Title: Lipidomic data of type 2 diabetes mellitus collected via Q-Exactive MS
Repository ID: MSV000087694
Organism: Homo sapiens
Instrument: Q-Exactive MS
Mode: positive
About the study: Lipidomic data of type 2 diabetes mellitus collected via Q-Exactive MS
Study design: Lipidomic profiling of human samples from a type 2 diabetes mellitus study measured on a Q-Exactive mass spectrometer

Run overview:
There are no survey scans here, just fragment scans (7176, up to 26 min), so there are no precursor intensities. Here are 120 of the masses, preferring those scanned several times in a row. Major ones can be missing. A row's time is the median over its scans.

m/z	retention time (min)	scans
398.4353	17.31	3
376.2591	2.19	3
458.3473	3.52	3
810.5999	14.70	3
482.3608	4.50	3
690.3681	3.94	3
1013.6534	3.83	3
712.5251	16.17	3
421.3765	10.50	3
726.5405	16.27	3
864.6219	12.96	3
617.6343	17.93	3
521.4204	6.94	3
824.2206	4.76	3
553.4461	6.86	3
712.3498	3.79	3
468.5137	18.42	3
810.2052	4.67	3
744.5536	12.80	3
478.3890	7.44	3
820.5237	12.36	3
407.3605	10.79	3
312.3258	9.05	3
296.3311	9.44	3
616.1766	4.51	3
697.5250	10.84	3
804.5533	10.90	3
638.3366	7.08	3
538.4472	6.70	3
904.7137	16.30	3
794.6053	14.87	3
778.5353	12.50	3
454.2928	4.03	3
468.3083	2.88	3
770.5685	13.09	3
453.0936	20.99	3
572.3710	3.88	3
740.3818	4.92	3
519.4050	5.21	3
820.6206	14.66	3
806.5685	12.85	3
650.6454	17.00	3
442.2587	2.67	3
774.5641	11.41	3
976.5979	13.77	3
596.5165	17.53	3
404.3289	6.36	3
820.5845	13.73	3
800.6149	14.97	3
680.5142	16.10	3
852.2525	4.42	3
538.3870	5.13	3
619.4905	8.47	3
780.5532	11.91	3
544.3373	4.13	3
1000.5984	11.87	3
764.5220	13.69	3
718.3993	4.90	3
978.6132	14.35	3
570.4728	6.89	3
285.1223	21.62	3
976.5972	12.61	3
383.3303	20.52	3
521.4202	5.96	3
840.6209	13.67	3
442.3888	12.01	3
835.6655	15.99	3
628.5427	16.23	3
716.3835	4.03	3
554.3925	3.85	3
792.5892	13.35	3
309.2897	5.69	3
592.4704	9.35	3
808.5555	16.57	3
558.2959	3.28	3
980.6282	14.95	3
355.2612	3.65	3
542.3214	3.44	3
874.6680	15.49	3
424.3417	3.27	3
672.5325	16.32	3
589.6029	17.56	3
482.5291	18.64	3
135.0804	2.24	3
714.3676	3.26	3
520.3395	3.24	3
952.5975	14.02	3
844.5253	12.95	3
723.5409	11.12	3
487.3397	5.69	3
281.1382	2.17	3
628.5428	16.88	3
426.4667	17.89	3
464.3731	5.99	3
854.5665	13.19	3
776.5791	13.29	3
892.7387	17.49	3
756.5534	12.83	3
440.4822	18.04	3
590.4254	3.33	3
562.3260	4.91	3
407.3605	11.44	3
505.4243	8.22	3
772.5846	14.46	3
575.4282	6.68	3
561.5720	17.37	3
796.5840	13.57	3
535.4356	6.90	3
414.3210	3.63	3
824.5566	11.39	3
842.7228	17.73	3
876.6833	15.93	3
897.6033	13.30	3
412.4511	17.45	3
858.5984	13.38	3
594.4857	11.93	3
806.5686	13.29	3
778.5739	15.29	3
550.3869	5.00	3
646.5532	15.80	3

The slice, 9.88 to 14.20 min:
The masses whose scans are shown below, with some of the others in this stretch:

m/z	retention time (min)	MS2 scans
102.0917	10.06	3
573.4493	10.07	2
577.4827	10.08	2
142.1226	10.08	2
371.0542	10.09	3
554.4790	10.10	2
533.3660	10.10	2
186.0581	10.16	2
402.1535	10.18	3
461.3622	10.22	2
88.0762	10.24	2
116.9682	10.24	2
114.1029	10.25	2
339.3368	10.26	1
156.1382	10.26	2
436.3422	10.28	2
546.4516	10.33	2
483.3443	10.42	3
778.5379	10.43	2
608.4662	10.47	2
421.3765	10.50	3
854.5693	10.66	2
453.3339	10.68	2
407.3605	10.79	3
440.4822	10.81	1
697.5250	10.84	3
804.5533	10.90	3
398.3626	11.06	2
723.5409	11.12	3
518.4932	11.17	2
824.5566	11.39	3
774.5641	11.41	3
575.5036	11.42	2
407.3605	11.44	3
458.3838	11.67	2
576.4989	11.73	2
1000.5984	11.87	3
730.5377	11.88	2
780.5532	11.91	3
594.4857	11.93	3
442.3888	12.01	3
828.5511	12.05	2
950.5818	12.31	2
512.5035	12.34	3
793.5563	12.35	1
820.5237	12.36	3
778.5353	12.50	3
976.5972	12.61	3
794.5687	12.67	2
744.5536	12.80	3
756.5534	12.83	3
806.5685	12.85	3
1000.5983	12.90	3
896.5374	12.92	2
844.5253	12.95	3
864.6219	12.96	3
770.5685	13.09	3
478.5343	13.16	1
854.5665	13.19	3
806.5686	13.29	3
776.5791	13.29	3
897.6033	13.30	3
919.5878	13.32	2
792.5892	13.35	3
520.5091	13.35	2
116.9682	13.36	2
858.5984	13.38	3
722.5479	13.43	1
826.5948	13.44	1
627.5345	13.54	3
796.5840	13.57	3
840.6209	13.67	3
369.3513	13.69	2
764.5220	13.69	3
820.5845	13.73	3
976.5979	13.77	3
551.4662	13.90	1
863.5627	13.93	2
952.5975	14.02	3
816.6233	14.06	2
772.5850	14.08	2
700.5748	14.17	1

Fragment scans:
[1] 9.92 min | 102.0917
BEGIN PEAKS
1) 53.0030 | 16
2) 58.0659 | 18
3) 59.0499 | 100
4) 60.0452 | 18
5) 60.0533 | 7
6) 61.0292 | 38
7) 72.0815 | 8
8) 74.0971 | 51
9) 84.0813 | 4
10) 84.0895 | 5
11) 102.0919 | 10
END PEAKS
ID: Precursor loses CO to 74.0971, C3H6 to 60.0452. Ion formula probably C5H12NO+.

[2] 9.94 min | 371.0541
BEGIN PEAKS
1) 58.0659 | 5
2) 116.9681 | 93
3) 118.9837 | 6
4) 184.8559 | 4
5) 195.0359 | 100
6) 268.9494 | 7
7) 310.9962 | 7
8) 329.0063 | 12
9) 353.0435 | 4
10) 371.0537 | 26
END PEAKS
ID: Reads as metal adduct ion.

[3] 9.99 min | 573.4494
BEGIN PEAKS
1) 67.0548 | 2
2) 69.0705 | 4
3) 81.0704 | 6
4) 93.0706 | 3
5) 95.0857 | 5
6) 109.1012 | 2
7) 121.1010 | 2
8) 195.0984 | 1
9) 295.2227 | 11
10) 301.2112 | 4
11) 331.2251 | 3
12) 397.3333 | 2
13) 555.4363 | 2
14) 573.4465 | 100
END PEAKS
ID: Low-mass fragments fit 95.0857 C7H11+, 93.0706 C7H9+, 81.0704 C6H9+, 69.0705 C5H9+, 67.0548 C5H7+. No confident formula. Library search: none.

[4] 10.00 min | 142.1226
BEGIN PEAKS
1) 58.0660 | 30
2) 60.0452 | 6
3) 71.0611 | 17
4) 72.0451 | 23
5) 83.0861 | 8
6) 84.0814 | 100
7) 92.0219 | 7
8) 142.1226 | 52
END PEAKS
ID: C8H16NO+; most likely C8H15NO as [M+H]+. No structure assigned.

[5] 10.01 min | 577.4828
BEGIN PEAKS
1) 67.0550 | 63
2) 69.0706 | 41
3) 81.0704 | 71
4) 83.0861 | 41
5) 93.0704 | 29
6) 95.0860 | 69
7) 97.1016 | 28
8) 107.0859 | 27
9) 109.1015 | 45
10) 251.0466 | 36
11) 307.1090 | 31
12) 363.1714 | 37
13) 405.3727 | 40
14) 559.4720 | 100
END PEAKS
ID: Ion formula probably C36H65O5+. The call may need more than this one scan.

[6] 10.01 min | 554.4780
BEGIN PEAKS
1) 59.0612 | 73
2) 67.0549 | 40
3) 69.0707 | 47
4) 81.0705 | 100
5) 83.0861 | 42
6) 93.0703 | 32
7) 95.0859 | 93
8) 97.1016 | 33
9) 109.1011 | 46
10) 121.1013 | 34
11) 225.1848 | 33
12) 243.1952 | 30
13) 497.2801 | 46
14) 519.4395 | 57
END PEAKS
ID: C33H64NO5+; most likely C33H60O5 as [M+NH4]+. No structure assigned.

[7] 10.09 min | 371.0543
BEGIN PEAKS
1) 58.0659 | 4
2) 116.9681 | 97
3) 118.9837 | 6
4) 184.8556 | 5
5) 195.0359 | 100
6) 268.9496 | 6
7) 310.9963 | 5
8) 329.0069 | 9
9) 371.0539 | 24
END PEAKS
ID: Reads as metal adduct ion.

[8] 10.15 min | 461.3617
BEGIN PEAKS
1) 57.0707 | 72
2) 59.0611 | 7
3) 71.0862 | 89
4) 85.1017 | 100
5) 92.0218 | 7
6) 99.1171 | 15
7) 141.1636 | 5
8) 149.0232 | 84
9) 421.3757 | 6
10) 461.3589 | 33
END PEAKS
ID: [M+H]+ of C29H48O4; a weak lead is CC(C)CCCCCCCCOC(=O)c1ccccc1C(=O)OCCCCCCCC(C)C or something close to it. Class: Benzene and substituted derivatives.
Structure candidates for C29H48O4 [M+H]+, most likely first:
CC(C)CCCCCCCCOC(=O)c1ccccc1C(=O)OCCCCCCCC(C)C: 16%
1-O-decyl 2-O-undecyl benzene-1,2-dicarboxylate, CCCCCCCCCCCOC(=O)c1ccccc1C(=O)OCCCCCCCCCC: 8%
CC(C)CCCCCCCCCCOC(=O)c1ccccc1C(=O)OCCCCCC(C)C: 5%
1-O-decyl 2-O-(9-methyldecyl) benzene-1,2-dicarboxylate, CCCCCCCCCCOC(=O)c1ccccc1C(=O)OCCCCCCCCC(C)C: 4%
2-O-(8-methylnonyl) 1-O-undecyl benzene-1,2-dicarboxylate, CCCCCCCCCCCOC(=O)c1ccccc1C(=O)OCCCCCCCC(C)C: 3%
something else: 64%

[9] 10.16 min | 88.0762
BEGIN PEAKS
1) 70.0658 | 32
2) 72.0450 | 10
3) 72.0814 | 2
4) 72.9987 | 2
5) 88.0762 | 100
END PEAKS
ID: Precursor loses H2O to 70.0658. C4H10NO+; most likely C4H9NO as [M+H]+. No structure assigned.

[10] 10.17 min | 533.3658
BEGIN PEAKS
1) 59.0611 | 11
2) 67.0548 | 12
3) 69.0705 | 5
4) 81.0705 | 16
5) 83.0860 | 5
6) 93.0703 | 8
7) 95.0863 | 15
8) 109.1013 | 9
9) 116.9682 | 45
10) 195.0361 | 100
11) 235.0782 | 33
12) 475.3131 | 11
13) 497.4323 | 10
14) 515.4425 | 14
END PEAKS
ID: Low-mass fragments fit 109.1013 C8H13+, 95.0863 C7H11+, 93.0703 C7H9+, 81.0705 C6H9+, 67.0548 C5H7+. No confident formula. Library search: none.

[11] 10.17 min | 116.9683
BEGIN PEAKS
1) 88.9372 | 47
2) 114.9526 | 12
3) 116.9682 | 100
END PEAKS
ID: Reads as inorganic or metal-containing ion.

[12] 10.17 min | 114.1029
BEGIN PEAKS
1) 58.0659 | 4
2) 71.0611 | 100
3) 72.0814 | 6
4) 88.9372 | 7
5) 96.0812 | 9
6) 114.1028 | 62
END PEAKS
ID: C5H12N3+; most likely C5H11N3 as [M+H]+. No structure assigned.

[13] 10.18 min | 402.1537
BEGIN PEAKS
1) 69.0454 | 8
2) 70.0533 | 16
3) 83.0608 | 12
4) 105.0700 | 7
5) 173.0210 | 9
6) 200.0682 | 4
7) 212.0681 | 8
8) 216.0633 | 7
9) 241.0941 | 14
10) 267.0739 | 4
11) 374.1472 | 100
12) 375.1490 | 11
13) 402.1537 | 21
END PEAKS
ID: Low-mass fragments fit 105.0700 C8H9+, 83.0608 C4H7N2+, 69.0454 C3H5N2+. No confident formula. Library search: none.

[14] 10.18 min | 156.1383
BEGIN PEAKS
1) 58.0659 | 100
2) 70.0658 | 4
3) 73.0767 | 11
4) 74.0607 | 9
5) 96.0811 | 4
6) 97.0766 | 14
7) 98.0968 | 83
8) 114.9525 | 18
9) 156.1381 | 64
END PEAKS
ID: Tentatively Triacetonamine, CC1(C)CC(=O)CC(C)(C)N1 (C9H17NO, [M+H]+).
Structure candidates for C9H17NO [M+H]+, most likely first:
Triacetonamine, CC1(C)CC(=O)CC(C)(C)N1: 66%
something else: 34%

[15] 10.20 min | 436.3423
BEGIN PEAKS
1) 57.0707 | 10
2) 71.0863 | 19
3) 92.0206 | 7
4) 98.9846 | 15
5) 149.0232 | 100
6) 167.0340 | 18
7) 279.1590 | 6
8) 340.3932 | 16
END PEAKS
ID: C26H46NO4+; most likely C26H42O4 as [M+NH4]+. No structure assigned. Class: Benzene and substituted derivatives.
Structure candidates for C26H42O4 [M+NH4]+, most likely first:
Dinonyl phthalate, CCCCCCCCCOC(=O)c1ccccc1C(=O)OCCCCCCCCC: 11%
Octyl decyl phthalate, CCCCCCCCCCOC(=O)c1ccccc1C(=O)OCCCCCCCC: 5%
1-O-heptyl 2-O-undecyl benzene-1,2-dicarboxylate, CCCCCCCCCCCOC(=O)c1ccccc1C(=O)OCCCCCCC: 4%
bis(2-ethylheptyl) benzene-1,2-dicarboxylate, CCCCCC(CC)COC(=O)c1ccccc1C(=O)OCC(CC)CCCCC: 3%
something else: 77%

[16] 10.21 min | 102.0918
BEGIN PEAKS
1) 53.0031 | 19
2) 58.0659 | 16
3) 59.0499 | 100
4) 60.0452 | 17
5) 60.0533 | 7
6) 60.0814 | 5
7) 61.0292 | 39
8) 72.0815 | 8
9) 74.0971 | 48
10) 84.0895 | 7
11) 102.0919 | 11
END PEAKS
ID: Precursor loses CO to 74.0971, C3H6 to 60.0452. Low-mass fragments fit 74.0971 C4H12N+, 72.0815 C4H10N+. No confident formula. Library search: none.

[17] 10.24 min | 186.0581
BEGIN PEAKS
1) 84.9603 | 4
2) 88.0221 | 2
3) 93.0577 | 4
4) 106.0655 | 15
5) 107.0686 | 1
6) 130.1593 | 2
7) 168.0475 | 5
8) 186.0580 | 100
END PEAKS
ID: Precursor loses H2O to 168.0475. Ion formula probably C8H12NO2S+.

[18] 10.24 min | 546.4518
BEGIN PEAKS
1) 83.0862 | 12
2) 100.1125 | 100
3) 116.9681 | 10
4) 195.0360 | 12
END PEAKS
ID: Low-mass fragments fit 100.1125 C6H14N+, 83.0862 C6H11+. Tentative formulas, best first: C34H60NO4+ 0.76. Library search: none.

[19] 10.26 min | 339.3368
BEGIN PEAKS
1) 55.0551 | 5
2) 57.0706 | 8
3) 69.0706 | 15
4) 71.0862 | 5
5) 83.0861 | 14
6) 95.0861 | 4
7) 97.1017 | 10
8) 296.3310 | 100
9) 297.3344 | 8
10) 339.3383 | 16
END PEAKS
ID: Precursor loses HNCO to 296.3310. The ion is C21H43N2O+.

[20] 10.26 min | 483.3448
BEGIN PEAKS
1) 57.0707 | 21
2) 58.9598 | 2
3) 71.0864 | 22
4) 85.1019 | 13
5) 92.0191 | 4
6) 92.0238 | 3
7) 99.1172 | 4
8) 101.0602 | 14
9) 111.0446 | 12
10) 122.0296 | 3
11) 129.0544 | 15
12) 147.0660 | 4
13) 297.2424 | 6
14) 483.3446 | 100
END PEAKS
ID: C29H48NaO4+; most likely C29H48O4 as [M+Na]+. No structure assigned. Class: Benzene and substituted derivatives. Another ion of the same compound would help confirm this.

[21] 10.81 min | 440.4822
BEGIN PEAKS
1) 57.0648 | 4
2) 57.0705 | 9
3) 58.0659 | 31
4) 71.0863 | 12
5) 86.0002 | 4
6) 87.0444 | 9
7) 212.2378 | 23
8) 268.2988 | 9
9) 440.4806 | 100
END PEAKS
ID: Low-mass fragments fit 87.0444 C4H7O2+, 57.0705 C4H9+. No confident formula. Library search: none.

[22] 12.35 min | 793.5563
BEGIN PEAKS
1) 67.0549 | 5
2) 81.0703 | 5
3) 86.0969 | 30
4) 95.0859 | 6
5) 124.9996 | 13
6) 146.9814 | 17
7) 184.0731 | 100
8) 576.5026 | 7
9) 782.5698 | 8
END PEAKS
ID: Low-mass fragments fit 95.0859 C7H11+, 86.0969 C5H12N+, 81.0703 C6H9+. No confident formula. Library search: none.

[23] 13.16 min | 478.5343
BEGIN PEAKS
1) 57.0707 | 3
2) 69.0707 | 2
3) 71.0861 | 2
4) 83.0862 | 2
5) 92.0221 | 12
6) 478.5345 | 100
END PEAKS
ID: Low-mass fragments fit 83.0862 C6H11+, 71.0861 C5H11+. No confident formula. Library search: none.

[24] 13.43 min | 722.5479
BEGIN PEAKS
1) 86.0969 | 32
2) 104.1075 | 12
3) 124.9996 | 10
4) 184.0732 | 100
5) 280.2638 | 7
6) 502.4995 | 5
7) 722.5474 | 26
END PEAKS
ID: Ion formula probably C42H77NO6P+. Another ion of the same compound would help confirm this.

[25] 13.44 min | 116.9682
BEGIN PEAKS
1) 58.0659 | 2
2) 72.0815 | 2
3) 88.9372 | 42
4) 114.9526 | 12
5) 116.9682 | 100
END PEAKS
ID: Reads as inorganic or metal-containing ion.

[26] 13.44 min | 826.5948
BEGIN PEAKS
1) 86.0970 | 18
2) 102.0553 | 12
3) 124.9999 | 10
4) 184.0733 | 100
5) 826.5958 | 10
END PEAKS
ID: C46H85NO9P+; most likely C46H84NO9P as [M+H]+. No structure assigned. Class: Glycerophospholipids.

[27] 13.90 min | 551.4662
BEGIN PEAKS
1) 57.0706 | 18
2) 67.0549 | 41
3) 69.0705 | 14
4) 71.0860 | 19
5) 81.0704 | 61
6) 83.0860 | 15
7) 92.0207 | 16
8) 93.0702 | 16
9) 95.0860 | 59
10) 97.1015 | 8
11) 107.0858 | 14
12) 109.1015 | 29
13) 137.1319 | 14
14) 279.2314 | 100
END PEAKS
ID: Ion formula probably C34H63O5+.

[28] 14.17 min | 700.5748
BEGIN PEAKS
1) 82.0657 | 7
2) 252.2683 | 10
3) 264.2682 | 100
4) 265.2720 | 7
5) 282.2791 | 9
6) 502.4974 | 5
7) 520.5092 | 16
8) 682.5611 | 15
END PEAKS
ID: Likely the lipid HexCer 34:1;O2 (C40H77NO8, [M+H]+).

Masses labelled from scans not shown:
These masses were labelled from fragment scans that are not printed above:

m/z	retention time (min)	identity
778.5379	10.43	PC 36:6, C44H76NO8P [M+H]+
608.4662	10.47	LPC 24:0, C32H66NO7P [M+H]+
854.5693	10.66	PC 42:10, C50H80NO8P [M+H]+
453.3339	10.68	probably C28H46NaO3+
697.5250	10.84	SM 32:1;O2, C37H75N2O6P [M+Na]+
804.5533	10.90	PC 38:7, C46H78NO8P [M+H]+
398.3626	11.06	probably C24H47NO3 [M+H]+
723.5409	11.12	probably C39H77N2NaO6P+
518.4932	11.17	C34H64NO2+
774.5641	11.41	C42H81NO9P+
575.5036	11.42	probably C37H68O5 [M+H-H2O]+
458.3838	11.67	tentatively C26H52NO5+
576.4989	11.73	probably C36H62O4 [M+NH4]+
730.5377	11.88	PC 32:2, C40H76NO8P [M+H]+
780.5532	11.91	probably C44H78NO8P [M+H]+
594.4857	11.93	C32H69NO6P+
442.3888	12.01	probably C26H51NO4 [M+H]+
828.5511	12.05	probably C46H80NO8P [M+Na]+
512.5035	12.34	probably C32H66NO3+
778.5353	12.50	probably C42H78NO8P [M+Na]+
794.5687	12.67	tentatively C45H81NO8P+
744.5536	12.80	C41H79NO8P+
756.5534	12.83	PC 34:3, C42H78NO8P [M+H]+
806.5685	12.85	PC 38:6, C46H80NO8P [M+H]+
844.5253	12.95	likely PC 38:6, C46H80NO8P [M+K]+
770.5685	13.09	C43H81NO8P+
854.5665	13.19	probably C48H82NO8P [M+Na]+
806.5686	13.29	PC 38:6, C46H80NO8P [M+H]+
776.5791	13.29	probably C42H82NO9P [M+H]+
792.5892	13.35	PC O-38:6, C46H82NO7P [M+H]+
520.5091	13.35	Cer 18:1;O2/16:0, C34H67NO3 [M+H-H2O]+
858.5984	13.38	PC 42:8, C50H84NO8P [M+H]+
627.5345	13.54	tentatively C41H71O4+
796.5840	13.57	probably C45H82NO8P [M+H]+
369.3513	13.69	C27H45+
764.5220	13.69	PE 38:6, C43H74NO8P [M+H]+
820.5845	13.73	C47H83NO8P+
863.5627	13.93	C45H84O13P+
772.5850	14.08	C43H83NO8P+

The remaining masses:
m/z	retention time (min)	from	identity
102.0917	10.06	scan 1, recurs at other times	tentatively C5H12NO+ (perhaps background, or a peak's tail)
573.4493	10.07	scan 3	unlabelled
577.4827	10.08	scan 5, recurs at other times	tentatively C36H65O5+ (perhaps background, or a peak's tail)
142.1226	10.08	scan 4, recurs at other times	probably C8H15NO [M+H]+ (perhaps background, or a peak's tail)
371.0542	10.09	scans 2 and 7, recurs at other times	probably a metal adduct ion (perhaps background, or a peak's tail)
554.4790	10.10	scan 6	probably C33H60O5 [M+NH4]+
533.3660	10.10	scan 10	unlabelled
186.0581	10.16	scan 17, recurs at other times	tentatively C8H12NO2S+ (perhaps background, or a peak's tail)
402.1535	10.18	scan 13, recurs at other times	unlabelled (perhaps background, or a peak's tail)
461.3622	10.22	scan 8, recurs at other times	tentatively CC(C)CCCCCCCCOC(=O)c1ccccc1C(=O)OCCCCCCCC(C)C or an isomer, C29H48O4 [M+H]+, usually a lab contaminant (perhaps background, or a peak's tail)
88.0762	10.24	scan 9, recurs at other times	probably C4H9NO [M+H]+ (perhaps background, or a peak's tail)
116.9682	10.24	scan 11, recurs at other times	probably an inorganic or metal-containing ion (perhaps background, or a peak's tail)
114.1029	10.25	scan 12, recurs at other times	probably C5H11N3 [M+H]+ (perhaps background, or a peak's tail)
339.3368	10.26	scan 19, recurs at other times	probably C21H43N2O+ (perhaps background, or a peak's tail)
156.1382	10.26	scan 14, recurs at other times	tentatively Triacetonamine, C9H17NO [M+H]+, usually a lab contaminant (perhaps background, or a peak's tail)
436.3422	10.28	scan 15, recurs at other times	probably C26H42O4 [M+NH4]+ (perhaps background, or a peak's tail)
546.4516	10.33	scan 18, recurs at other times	unlabelled (perhaps background, or a peak's tail)
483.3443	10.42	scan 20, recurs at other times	probably C29H48O4 [M+Na]+ (perhaps background, or a peak's tail)
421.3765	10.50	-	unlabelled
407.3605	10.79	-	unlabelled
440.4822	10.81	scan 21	unlabelled
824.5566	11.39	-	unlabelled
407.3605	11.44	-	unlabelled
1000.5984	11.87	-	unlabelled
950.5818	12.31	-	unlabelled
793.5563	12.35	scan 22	unlabelled
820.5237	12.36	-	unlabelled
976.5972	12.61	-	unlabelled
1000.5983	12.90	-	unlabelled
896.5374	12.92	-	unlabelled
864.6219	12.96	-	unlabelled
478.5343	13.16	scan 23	unlabelled
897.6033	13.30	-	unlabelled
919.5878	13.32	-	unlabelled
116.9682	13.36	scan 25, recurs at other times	probably an inorganic or metal-containing ion (perhaps background, or a peak's tail)
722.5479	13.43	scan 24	tentatively C42H77NO6P+
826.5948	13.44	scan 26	probably C46H84NO9P [M+H]+
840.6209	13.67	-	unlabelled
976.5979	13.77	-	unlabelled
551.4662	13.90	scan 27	tentatively C34H63O5+
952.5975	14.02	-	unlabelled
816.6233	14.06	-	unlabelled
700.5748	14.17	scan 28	likely HexCer 34:1;O2, C40H77NO8 [M+H]+